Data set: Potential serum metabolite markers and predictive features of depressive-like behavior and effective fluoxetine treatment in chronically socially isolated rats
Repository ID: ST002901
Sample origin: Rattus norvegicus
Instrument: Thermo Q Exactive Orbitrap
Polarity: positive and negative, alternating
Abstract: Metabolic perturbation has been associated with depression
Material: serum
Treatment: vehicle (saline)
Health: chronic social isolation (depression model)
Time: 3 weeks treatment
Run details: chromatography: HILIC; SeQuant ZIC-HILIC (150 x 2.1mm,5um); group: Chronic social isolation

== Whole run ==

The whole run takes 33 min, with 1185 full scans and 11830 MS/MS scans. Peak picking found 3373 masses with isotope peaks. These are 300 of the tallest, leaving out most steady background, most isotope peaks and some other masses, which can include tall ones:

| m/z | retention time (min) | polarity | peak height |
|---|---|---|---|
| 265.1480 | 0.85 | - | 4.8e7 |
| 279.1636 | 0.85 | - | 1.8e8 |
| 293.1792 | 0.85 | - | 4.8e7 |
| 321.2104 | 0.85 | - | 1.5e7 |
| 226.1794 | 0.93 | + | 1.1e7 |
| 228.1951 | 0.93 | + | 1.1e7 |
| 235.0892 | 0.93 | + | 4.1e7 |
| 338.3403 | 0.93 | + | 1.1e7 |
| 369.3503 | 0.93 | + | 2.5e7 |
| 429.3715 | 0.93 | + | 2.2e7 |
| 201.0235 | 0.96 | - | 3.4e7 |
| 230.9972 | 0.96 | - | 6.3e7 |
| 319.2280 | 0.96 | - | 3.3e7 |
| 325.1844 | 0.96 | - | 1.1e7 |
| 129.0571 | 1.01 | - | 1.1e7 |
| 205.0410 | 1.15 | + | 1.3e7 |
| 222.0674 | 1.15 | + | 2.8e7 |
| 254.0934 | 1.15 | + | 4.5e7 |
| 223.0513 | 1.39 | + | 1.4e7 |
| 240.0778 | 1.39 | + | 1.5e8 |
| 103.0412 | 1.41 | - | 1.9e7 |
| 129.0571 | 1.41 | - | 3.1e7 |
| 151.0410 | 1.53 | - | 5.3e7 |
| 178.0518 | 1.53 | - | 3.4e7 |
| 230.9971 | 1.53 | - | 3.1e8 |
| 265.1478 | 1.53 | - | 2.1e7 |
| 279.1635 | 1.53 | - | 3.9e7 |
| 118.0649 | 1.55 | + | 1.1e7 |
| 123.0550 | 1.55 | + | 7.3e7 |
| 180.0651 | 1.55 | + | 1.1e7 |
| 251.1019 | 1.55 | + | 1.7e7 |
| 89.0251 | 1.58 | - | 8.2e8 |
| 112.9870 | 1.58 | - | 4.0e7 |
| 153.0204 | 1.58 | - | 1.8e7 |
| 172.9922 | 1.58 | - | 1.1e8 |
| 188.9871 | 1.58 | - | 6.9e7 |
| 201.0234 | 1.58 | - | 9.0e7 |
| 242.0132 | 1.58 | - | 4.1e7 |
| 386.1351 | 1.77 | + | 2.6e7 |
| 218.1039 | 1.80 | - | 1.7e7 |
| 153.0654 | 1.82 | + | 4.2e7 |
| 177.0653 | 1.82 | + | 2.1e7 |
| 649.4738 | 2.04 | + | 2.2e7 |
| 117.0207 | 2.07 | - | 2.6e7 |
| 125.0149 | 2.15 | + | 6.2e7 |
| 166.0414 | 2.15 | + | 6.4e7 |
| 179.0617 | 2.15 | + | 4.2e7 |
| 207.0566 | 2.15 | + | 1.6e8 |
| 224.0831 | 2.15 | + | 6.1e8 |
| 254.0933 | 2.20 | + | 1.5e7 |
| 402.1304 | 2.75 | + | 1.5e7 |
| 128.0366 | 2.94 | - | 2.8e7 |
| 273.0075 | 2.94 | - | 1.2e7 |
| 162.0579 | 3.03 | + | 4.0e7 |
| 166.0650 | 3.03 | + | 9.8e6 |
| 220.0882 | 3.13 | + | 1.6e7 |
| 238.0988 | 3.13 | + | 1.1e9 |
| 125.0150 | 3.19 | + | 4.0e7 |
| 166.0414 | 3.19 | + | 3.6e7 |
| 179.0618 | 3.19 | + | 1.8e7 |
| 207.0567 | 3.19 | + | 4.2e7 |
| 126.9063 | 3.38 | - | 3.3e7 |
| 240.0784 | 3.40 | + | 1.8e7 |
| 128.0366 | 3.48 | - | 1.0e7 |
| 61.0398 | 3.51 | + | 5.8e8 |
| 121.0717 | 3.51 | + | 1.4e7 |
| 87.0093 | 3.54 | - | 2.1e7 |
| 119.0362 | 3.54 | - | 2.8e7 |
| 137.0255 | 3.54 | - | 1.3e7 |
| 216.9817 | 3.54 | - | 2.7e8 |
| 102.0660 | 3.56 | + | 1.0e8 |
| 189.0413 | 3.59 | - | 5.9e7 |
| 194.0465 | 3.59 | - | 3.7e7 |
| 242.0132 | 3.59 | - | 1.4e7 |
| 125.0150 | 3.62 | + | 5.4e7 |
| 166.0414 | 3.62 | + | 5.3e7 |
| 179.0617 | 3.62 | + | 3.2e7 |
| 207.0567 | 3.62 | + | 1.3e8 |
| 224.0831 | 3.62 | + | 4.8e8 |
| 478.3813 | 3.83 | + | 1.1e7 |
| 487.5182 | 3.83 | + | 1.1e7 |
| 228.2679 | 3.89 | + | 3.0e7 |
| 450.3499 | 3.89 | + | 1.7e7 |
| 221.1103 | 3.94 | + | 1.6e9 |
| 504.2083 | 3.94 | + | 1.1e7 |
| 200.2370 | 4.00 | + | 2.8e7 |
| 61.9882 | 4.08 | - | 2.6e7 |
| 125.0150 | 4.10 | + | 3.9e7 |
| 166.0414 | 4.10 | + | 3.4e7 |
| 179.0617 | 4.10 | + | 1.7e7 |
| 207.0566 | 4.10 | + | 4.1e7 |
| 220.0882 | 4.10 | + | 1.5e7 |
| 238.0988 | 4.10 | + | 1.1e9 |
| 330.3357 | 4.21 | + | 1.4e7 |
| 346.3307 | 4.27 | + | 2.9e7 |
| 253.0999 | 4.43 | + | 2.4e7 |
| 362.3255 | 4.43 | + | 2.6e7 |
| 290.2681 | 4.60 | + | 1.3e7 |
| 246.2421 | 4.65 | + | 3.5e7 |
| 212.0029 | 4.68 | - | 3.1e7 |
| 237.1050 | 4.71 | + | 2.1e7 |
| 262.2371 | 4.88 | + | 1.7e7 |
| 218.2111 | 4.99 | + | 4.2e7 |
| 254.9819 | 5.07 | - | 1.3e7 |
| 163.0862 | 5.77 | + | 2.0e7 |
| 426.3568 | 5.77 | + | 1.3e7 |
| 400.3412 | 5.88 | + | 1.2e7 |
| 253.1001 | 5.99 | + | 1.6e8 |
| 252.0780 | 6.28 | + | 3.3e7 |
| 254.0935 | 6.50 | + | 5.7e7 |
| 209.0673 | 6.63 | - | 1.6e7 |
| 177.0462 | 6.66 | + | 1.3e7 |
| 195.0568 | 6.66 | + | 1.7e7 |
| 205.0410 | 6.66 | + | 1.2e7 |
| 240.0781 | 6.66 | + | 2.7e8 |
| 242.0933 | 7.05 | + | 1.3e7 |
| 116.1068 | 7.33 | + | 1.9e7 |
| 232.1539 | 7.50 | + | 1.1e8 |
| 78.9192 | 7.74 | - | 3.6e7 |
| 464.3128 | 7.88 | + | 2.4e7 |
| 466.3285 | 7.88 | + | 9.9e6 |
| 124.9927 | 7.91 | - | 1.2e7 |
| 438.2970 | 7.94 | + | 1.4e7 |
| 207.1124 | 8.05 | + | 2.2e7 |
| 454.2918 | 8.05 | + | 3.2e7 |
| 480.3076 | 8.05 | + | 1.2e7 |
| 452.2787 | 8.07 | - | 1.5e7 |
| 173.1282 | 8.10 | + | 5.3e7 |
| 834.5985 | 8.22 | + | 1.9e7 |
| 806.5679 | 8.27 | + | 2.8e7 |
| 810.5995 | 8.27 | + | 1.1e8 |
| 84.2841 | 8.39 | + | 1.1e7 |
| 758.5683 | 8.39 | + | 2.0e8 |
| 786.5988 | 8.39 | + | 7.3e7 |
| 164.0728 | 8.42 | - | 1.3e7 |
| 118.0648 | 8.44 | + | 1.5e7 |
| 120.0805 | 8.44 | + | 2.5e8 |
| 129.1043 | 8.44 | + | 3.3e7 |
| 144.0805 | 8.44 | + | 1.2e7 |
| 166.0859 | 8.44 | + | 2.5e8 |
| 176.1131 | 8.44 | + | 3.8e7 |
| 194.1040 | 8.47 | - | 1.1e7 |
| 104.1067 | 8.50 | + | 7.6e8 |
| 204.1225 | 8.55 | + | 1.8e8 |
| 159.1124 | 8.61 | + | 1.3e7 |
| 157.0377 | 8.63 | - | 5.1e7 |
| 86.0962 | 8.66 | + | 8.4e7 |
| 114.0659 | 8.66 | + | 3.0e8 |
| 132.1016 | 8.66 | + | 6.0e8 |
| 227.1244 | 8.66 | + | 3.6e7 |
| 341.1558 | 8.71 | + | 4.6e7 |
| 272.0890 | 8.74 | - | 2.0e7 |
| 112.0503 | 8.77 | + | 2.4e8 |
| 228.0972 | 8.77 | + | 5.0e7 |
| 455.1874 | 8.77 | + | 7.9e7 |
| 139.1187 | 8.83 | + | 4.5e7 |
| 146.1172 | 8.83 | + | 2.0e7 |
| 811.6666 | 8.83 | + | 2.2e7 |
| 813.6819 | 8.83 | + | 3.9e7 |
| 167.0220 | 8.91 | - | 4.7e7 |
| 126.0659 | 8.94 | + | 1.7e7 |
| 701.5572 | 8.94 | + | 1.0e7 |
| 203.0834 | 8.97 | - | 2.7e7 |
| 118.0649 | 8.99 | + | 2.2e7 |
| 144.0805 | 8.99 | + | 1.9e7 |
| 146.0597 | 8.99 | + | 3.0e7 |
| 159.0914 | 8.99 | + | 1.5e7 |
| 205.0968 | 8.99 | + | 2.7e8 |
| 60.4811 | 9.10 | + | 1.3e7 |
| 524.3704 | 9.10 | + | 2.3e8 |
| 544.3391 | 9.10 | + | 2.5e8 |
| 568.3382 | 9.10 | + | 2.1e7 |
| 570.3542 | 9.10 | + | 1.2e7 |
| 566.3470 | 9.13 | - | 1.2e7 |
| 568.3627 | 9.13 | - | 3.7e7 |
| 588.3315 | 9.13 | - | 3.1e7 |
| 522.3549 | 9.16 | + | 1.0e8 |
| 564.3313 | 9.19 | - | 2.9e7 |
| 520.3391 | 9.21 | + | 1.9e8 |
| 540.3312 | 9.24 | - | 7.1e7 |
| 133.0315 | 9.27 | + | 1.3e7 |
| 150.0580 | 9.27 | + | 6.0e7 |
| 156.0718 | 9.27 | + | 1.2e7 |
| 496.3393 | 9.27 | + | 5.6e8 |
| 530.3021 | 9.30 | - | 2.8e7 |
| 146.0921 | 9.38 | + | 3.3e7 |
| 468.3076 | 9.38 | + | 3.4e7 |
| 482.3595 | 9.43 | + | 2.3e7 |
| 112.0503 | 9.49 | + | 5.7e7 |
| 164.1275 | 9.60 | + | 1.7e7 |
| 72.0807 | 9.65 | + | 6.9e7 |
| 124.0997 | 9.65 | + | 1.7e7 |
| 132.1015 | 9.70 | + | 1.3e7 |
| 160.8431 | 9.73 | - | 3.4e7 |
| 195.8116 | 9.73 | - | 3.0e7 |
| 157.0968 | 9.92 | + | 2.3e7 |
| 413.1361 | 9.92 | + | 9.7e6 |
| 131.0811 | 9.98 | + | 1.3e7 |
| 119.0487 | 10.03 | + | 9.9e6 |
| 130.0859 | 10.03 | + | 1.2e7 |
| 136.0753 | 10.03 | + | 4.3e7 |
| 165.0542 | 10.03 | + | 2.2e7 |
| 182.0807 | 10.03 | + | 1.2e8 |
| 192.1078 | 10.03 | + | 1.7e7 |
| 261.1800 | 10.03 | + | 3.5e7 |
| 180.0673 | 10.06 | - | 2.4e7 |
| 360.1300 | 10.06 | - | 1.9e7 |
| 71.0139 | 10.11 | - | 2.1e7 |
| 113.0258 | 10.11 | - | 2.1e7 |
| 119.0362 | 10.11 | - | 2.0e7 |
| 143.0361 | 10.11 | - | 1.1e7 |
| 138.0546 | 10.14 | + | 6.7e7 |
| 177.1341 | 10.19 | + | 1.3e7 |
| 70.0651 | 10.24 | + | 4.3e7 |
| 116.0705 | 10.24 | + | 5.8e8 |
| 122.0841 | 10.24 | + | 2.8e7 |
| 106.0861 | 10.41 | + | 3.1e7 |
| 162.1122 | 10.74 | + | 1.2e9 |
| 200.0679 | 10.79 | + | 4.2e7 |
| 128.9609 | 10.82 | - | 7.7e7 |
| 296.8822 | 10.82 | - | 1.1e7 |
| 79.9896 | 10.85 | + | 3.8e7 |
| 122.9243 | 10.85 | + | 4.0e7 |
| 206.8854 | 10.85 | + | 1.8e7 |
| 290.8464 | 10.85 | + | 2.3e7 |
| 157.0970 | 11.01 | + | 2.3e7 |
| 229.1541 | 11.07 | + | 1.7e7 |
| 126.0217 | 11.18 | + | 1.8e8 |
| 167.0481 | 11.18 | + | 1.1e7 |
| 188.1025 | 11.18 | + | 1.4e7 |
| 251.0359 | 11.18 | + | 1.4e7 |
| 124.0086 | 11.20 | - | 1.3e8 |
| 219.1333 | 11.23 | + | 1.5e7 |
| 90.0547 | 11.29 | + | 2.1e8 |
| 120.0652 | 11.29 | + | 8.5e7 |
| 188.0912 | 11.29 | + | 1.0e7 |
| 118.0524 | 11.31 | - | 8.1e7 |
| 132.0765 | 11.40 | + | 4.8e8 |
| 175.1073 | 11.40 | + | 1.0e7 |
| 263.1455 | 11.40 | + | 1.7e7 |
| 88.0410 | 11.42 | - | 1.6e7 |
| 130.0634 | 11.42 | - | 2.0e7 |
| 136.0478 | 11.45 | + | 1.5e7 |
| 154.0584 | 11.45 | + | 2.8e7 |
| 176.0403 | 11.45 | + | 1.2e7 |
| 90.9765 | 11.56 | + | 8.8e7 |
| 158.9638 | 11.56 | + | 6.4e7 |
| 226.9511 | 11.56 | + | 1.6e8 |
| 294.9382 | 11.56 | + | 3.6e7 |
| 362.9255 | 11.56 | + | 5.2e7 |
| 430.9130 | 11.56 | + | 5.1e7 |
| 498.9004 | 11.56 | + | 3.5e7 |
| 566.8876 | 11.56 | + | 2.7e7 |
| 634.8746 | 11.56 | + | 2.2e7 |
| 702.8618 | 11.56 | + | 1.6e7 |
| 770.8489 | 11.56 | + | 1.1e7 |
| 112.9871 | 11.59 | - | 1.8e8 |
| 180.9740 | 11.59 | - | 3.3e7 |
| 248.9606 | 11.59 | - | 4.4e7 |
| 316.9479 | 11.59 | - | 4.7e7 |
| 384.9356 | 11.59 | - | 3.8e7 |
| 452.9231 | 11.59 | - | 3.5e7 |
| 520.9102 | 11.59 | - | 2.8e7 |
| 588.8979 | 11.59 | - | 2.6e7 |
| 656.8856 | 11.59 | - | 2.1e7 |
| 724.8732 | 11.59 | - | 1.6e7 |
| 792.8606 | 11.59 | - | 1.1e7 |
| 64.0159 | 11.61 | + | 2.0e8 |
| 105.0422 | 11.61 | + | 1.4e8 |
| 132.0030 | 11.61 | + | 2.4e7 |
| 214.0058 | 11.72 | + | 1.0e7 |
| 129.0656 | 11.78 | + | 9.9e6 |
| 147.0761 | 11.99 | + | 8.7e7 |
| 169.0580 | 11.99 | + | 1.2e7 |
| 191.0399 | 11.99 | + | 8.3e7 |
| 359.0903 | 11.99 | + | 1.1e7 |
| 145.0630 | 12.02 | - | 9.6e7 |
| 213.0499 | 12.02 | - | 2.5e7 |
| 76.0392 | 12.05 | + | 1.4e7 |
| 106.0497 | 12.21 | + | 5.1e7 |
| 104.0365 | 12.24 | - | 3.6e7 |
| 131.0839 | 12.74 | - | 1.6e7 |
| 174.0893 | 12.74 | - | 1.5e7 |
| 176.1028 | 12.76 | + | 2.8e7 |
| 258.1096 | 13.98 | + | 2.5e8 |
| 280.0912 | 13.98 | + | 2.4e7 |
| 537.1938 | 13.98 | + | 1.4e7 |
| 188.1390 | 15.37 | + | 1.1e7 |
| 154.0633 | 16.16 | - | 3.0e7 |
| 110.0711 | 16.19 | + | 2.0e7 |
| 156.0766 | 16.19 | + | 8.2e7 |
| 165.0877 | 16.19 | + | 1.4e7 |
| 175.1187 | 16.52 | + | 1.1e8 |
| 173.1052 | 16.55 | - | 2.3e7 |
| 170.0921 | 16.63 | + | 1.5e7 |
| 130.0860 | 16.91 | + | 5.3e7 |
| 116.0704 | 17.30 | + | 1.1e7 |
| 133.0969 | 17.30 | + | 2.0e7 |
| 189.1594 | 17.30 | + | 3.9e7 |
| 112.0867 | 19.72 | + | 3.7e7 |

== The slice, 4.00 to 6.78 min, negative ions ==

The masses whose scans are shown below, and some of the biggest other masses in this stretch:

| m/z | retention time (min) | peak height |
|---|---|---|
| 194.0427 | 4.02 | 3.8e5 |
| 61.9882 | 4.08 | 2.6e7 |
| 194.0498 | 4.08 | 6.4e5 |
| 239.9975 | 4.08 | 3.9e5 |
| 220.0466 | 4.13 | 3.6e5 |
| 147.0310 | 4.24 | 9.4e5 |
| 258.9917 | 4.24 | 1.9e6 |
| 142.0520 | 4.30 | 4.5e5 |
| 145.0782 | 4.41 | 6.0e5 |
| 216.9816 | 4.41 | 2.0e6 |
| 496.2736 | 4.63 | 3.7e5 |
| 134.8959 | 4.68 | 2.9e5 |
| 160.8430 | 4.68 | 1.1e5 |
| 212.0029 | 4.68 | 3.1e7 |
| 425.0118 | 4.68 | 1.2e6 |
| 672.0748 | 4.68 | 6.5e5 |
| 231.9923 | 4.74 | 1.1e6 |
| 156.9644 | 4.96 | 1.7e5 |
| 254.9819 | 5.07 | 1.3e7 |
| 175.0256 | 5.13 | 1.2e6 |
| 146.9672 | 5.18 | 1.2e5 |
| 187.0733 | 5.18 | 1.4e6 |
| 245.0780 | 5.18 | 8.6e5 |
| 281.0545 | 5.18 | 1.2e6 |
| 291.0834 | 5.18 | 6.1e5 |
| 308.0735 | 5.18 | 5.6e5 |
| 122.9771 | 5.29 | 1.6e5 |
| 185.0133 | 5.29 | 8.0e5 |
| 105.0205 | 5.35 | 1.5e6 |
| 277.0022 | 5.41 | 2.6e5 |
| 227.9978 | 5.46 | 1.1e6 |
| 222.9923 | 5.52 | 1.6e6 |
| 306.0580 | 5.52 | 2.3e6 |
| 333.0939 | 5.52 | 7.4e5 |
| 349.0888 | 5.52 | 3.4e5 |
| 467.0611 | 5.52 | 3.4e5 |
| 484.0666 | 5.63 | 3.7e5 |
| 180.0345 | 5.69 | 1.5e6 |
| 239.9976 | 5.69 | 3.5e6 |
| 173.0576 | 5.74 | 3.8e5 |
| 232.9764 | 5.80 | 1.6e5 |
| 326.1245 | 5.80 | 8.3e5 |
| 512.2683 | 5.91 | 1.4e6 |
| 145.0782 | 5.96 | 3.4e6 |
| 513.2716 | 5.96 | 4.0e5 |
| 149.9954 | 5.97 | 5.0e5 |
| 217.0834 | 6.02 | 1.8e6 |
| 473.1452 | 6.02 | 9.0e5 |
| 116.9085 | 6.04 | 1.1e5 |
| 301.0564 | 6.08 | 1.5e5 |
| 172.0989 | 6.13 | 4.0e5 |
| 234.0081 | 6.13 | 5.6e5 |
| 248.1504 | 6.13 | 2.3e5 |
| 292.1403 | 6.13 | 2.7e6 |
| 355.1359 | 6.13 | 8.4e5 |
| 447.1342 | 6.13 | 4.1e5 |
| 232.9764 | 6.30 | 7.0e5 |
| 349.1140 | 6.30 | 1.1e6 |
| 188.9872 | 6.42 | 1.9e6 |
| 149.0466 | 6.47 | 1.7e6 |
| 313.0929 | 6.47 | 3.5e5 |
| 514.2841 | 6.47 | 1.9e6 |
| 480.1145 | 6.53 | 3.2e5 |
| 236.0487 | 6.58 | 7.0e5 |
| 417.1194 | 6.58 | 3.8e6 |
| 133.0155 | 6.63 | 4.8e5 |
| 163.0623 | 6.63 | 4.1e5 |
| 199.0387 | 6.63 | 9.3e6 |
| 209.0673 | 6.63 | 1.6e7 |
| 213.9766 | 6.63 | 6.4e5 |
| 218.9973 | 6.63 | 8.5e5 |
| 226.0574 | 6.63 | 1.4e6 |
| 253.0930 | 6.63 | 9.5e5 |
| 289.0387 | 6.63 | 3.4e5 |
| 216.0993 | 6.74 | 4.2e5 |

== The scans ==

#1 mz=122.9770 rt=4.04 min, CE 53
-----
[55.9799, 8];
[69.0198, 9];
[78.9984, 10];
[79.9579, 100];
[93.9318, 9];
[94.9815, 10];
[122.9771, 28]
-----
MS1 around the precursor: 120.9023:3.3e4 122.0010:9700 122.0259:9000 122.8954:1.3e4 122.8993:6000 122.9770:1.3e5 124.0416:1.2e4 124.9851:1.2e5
Reads as inorganic or metal-containing ion.

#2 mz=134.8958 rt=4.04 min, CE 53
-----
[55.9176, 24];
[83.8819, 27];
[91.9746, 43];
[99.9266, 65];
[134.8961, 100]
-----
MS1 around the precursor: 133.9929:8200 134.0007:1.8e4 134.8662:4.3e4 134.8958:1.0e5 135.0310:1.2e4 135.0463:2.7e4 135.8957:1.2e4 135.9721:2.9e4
Reads as inorganic or metal-containing ion.

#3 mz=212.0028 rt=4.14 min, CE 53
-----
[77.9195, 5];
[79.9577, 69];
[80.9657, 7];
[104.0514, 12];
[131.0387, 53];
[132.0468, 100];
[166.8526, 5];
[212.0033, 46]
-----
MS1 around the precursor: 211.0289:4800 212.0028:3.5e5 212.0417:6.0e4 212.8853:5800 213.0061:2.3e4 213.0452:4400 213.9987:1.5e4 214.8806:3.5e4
The ion is C8H6NO4S-.
Peaks:
80.9657: HO3S-
104.0514: C7H6N-
131.0387: C8H5NO-•
132.0468: C8H6NO- loss of SO3
212.0033: precursor

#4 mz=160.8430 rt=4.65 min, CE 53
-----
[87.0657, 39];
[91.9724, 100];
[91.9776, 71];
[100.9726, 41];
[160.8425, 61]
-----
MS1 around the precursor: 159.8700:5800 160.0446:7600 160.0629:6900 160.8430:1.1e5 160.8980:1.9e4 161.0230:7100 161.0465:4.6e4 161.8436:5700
Reads as inorganic or metal-containing ion.

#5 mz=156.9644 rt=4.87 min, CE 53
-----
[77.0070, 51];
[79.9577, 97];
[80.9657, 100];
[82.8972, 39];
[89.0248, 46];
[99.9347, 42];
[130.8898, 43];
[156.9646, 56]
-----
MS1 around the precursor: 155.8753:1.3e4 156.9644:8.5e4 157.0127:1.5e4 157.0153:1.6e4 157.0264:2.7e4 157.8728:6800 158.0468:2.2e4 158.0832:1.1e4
Reads as inorganic or metal-containing ion.

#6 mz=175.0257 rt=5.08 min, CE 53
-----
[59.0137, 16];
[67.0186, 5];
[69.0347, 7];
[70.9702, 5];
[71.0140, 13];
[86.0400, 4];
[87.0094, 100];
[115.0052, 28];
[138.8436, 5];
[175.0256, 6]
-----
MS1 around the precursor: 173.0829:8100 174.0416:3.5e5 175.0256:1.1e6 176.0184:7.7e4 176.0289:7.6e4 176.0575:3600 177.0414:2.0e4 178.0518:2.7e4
The ion is C6H7O6-.
Peaks:
59.0137: C2H3O2-
67.0186: C4H3O-
69.0347: C4H5O-
71.0140: C3H3O2-
87.0094: C3H3O3- loss of C3H4O3
175.0256: precursor

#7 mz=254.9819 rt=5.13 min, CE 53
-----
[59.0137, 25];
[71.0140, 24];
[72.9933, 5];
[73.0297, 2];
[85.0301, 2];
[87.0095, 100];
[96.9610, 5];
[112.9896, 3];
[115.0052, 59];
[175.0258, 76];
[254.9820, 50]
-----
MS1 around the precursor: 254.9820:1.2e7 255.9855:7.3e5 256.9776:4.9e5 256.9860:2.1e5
Ion C6H7O9S-, likely [M-H]- of C6H8O9S; structure open.
Peaks:
59.0137: C2H3O2-
71.0140: C3H3O2-
72.9933: C2HO3-
87.0095: C3H3O3-
96.9610: HO4S-
175.0258: C6H7O6- loss of SO3
254.9820: precursor
Chance of each structure for C6H8O9S [M-H]-:
ascorbic acid 2-sulfate, O=C1OC(C(O)CO)C(O)=C1OS(=O)(=O)O (43%)
Ascorbic acid 3-sulfate, O=C1OC(C(O)CO)C(OS(=O)(=O)O)=C1O (20%)
other (37%)

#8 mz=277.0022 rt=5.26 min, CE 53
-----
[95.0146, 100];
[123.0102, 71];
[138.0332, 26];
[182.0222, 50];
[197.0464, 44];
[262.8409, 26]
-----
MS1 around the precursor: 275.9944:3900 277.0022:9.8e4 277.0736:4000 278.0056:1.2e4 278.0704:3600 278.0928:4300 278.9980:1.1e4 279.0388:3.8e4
The ion is C9H9O8S-. Class: Benzene and substituted derivatives.
Peaks:
95.0146: C5H3O2-
138.0332: C7H6O3-•
182.0222: C8H6O5-•
197.0464: C9H9O5- loss of SO3

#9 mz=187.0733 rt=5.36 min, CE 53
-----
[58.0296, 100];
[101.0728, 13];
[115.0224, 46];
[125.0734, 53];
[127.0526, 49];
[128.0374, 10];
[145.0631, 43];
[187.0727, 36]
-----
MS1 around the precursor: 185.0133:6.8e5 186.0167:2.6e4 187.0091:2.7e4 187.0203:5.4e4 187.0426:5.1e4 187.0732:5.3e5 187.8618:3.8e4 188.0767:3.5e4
The ion is C7H11N2O4-. Class: Carboxylic acids and derivatives.
Peaks:
58.0296: C2H4NO-
101.0728: C4H9N2O- loss of C3H2O3
125.0734: C6H9N2O- loss of CH2O3
127.0526: C5H7N2O2- loss of C2H4O2
145.0631: C5H9N2O3- loss of C2H2O
187.0727: precursor

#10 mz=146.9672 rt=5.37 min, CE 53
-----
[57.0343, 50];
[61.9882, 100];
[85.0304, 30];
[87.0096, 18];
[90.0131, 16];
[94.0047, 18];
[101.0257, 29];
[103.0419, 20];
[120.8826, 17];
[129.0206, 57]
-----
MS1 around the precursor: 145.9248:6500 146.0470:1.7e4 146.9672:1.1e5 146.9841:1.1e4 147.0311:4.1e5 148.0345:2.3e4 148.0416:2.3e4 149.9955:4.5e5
Not annotated. The spectrum may be mixed.

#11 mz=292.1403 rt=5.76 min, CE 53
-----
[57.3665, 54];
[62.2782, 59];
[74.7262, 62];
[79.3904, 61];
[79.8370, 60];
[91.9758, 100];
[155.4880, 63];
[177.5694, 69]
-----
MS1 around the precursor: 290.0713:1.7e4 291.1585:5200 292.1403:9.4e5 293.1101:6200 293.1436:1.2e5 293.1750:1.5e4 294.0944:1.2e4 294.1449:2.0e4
Tentative composition C12H22NO7-. This scan alone may not settle the call. Much of the strong signal is not assigned to this ion.

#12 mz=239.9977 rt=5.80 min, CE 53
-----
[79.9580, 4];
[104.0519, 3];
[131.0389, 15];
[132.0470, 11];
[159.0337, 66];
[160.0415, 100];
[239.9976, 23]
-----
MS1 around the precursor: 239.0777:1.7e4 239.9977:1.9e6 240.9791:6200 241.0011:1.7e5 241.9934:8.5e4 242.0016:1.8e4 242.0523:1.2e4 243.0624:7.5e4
Tentative composition C9H6NO5S-.
Peaks:
131.0389: C8H5NO-•
159.0337: C9H5NO2-•
160.0415: C9H6NO2- loss of SO3
239.9976: precursor

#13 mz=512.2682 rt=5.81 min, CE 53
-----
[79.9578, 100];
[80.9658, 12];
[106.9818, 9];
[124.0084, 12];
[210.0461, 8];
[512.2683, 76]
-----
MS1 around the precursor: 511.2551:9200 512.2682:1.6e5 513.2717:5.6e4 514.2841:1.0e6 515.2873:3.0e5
Ion C26H42NO7S-, likely [M-H]- of C26H43NO7S; structure open. Class: Steroids and steroid derivatives.
Peaks:
80.9658: HO3S-
106.9818: C2H3O3S-
124.0084: C2H6NO3S-
512.2683: precursor
Chance of each structure for C26H43NO7S [M-H]-:
CC(C=CC(=O)NCCS(=O)(=O)O)C1CCC2C3C(O)C(O)C4CC(O)CCC4(C)C3CCC12C (9%)
CC(CCC(=O)NCCS(=O)(=O)O)C1CCC2C3C(O)C=C4CC(O)CCC4(C)C3CC(O)C12C (in silico) (4%)
other (87%)

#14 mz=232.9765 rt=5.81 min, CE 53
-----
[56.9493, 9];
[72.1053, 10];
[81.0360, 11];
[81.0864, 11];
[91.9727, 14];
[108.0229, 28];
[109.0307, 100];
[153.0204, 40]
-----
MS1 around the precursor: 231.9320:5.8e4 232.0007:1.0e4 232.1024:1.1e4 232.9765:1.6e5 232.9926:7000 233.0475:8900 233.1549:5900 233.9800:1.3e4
The ion is C7H5O7S-. Class: Organic sulfuric acids and derivatives.
Peaks:
108.0229: C6H4O2-•
109.0307: C6H5O2-
153.0204: C7H5O4- loss of SO3

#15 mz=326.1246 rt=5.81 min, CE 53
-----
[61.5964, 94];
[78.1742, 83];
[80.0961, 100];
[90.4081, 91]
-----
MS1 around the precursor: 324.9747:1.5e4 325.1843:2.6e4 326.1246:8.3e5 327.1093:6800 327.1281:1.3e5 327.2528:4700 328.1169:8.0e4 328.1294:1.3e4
Tentative composition C15H20NO7-. This scan alone may not settle the call. Much of the strong signal is not assigned to this ion.

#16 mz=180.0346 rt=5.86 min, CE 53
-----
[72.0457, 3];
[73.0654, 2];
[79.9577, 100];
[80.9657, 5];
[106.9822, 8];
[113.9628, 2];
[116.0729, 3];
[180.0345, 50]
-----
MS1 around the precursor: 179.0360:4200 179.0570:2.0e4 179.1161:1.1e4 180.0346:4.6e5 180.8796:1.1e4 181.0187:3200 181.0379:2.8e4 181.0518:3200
Ion C5H10NO4S-, likely [M-H]- of C5H11NO4S; structure open.
Peaks:
80.9657: HO3S- loss of C5H9NO
106.9822: C2H3O3S- loss of C3H7NO
180.0345: precursor
Chance of each structure for C5H11NO4S [M-H]-:
Acamprosate, CC(=O)NCCCS(=O)(=O)O (18%)
2-(propanoylamino)ethanesulfonic acid, CCC(=O)NCCS(=O)(=O)O (10%)
2-(2-oxopropylamino)ethanesulfonic acid, CC(=O)CNCCS(=O)(=O)O (5%)
other (67%)

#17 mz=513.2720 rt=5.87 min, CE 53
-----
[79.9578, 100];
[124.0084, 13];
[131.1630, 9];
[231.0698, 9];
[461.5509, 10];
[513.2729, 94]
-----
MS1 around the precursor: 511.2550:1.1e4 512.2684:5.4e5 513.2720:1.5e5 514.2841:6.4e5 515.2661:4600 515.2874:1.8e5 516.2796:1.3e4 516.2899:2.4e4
Ion C26H42NO7S-, likely [M-H]- of C26H43NO7S; structure open. Class: Steroids and steroid derivatives. The selected precursor is its M+1 isotope peak.

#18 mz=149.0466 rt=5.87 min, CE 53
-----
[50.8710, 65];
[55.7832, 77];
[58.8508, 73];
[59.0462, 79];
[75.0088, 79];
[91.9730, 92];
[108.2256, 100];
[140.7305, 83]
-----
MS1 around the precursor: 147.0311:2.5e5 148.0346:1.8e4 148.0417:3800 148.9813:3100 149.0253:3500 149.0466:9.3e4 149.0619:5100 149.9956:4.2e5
Tentative composition C6H5N4O-. Much of the strong signal is not assigned to this ion.

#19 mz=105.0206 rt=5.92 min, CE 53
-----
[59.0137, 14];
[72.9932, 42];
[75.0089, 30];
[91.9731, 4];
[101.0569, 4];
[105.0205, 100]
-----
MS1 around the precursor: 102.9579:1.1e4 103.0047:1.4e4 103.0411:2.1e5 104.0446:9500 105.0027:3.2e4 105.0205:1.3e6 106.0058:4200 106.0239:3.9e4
Unassigned.

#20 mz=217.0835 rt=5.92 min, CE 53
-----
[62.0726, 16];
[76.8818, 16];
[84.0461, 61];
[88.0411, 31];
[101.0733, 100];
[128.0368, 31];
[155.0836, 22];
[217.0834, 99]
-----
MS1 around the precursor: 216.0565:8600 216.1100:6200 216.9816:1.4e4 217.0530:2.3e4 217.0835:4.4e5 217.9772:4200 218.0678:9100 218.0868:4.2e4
Tentative composition C8H13N2O5-. Class: Carboxylic acids and derivatives.
Peaks:
84.0461: C4H6NO-
88.0411: C3H6NO2-
101.0733: C4H9N2O-
155.0836: C7H11N2O2- loss of CH2O3
217.0834: precursor

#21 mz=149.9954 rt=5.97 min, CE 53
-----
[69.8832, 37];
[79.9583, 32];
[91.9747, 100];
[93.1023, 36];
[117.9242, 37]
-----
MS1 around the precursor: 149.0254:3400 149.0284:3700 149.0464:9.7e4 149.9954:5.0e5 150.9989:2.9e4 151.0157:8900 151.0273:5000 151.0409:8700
Reads as inorganic or metal-containing ion.

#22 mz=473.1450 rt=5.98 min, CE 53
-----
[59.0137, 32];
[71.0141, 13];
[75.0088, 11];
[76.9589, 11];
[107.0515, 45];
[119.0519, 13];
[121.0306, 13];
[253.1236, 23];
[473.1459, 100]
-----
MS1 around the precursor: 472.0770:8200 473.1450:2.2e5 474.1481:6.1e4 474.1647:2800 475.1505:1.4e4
Ion C24H25O10-, likely [M-H]- of C24H26O10; structure open.
Peaks:
59.0137: C2H3O2-
71.0141: C3H3O2-
75.0088: C2H3O3-
107.0515: C7H7O-
121.0306: C7H5O2-
253.1236: C17H17O2-
473.1459: precursor
Chance of each structure for C24H26O10 [M-H]-:
Enterolactone 3''-glucuronide, O=C1OCC(Cc2cccc(OC3OC(C(=O)O)C(O)C(O)C3O)c2)C1Cc1cccc(O)c1 (46%)
Enterolactone 3'-glucuronide, O=C1OCC(Cc2cccc(O)c2)C1Cc1cccc(OC2OC(C(=O)O)C(O)C(O)C2O)c1 (21%)
other (33%)

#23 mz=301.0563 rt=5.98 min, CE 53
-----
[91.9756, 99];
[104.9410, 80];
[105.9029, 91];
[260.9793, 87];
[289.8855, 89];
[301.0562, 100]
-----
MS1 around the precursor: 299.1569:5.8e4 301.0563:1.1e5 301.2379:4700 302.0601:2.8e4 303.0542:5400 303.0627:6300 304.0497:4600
Reads as inorganic or metal-containing ion.

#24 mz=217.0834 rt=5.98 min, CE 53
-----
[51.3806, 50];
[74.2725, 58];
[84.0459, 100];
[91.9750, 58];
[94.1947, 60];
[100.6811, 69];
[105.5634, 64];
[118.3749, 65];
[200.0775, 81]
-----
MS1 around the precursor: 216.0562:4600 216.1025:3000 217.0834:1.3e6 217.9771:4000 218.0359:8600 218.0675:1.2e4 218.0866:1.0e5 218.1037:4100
Tentative composition C8H13N2O5-. This scan alone may not settle the call. Much of the strong signal is not assigned to this ion.

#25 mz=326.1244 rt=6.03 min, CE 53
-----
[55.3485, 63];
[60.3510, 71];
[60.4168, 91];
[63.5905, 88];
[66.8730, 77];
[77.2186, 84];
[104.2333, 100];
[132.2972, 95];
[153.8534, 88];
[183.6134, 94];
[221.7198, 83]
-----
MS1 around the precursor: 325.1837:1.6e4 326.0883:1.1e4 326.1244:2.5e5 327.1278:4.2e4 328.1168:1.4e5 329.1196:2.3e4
Tentative composition C15H20NO7-. This scan alone may not settle the call. Much of the strong signal is not assigned to this ion.

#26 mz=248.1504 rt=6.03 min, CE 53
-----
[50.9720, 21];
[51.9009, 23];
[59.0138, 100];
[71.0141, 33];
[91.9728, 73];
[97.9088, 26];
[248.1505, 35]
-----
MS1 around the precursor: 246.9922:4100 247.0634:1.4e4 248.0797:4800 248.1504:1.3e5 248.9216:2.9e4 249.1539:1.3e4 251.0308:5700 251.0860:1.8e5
Not annotated.

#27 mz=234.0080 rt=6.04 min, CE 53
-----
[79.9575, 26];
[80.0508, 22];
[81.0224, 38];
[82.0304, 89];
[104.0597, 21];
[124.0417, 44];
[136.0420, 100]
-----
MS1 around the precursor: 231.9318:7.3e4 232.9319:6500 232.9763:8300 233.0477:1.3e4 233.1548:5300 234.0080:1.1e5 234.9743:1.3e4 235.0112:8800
Tentative composition C7H8NO6S-. This scan alone may not settle the call.
Peaks:
80.0508: C5H6N-
81.0224: C4H3NO-•
82.0304: C4H4NO-
124.0417: C6H6NO2-

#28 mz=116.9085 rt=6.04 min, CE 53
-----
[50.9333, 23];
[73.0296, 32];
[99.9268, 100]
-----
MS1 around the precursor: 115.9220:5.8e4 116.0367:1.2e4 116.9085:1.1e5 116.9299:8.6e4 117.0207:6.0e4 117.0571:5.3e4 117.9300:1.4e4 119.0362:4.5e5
Reads as inorganic or metal-containing ion. This scan alone may not settle the call. The spectrum may be mixed.

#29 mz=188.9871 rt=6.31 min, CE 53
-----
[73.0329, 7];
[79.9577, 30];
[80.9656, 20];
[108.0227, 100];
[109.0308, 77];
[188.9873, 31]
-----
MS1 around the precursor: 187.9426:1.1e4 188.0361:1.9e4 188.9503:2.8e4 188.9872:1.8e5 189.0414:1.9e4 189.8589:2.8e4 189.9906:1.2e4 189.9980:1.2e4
The ion is C6H5O5S-. Class: Benzene and substituted derivatives.
Peaks:
80.9656: HO3S-
108.0227: C6H4O2-•
109.0308: C6H5O2- loss of SO3
188.9873: precursor

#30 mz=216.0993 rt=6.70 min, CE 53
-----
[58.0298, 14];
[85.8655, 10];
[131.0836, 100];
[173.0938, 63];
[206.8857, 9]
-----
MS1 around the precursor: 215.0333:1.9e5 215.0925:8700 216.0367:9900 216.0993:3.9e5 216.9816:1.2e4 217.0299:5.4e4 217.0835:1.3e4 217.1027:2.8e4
Acetylcitrulline, CC(=O)NC(CCCNC(N)=O)C(=O)O; C8H15N3O4, [M-H]-. No standard was run. Class: Carboxylic acids and derivatives.
Peaks:
58.0298: C2H4NO-
131.0836: C5H11N2O2- loss of C3H3NO2
173.0938: C7H13N2O3- loss of HNCO
Chance of each structure for C8H15N3O4 [M-H]-:
Acetylcitrulline, CC(=O)NC(CCCNC(N)=O)C(=O)O (94%)
other (6%)

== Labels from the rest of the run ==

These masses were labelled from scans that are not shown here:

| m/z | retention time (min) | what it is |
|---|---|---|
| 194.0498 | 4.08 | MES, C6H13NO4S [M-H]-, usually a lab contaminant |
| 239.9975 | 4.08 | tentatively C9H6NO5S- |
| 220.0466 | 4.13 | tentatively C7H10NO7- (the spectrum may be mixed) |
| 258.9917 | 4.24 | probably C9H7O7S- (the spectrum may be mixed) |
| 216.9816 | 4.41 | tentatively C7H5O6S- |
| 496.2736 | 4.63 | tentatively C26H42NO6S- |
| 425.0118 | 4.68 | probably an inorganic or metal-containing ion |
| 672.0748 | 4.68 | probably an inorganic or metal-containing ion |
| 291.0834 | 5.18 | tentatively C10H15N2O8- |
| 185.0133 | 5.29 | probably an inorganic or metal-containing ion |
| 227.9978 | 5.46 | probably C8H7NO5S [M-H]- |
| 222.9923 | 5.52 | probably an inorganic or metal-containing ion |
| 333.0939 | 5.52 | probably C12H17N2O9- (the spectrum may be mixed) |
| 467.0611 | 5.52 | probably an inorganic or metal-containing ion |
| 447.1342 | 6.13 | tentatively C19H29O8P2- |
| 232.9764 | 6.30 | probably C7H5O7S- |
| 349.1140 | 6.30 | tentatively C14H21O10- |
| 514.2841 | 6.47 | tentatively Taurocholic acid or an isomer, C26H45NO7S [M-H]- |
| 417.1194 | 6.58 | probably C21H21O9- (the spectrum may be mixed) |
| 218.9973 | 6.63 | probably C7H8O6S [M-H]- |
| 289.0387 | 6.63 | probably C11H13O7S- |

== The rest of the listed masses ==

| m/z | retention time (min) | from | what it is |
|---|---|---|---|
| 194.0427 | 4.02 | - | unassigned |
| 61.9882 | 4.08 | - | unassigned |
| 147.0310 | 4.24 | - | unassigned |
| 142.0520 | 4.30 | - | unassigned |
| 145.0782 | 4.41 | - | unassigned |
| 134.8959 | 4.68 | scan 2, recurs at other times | probably an inorganic or metal-containing ion (perhaps background, or a peak's tail) |
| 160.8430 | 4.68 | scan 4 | probably an inorganic or metal-containing ion |
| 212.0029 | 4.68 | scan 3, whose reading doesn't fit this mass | unassigned |
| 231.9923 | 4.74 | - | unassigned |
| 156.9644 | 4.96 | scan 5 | probably an inorganic or metal-containing ion |
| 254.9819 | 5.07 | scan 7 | probably C6H8O9S [M-H]- |
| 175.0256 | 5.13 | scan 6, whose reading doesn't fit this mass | unassigned |
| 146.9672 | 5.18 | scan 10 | unassigned |
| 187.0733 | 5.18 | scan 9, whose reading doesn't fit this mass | unassigned |
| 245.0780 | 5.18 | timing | probably [M-H]- of the molecule that gives 291.0834 (tentatively C9H14N2O6) |
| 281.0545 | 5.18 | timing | probably [M+Cl]- of the molecule that gives 291.0834 (tentatively C9H14N2O6) |
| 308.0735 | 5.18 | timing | probably [M+NO3]- of the molecule that gives 291.0834 (tentatively C9H14N2O6) |
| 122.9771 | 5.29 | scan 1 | probably an inorganic or metal-containing ion |
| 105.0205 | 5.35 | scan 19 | unassigned |
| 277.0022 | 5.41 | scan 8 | C9H9O8S- |
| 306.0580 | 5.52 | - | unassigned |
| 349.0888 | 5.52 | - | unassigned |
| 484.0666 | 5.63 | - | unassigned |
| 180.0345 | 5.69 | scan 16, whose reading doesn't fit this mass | unassigned |
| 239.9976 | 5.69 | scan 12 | tentatively C9H6NO5S- |
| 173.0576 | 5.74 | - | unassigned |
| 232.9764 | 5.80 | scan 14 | C7H5O7S- |
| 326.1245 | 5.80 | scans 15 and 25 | tentatively C15H20NO7- (the spectrum may be mixed) |
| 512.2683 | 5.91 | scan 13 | probably C26H43NO7S [M-H]- |
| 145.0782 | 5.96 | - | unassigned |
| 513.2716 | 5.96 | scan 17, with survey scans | probably an isotope peak of 512.2683 |
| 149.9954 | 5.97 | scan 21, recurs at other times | probably an inorganic or metal-containing ion (perhaps background, or a peak's tail) |
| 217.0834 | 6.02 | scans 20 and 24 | tentatively C8H13N2O5- |
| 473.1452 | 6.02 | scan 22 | probably C24H26O10 [M-H]- |
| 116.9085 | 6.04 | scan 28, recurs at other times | probably an inorganic or metal-containing ion (perhaps background, or a peak's tail) |
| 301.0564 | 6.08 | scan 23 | probably an inorganic or metal-containing ion |
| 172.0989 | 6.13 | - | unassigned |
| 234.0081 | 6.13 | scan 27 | tentatively C7H8NO6S- |
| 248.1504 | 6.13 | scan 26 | unassigned |
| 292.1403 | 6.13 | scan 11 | tentatively C12H22NO7- (the spectrum may be mixed) |
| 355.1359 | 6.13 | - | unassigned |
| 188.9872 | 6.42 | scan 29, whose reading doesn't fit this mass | unassigned |
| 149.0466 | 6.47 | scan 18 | tentatively C6H5N4O- (the spectrum may be mixed) |
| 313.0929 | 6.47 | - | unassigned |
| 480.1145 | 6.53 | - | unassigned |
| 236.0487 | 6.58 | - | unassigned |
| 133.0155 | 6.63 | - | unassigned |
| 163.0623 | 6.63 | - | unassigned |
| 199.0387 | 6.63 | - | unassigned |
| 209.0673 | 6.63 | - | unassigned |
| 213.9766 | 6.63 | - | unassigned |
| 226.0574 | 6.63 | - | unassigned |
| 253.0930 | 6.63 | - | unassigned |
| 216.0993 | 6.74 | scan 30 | Acetylcitrulline, C8H15N3O4 [M-H]- |

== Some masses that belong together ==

- At 5.18 min, 4 masses probably come from one molecule, C9H14N2O6: 291.0834 [M+HCOO]-, 245.0780 [M-H]-, 281.0545 [M+Cl]- and 308.0735 [M+NO3]-.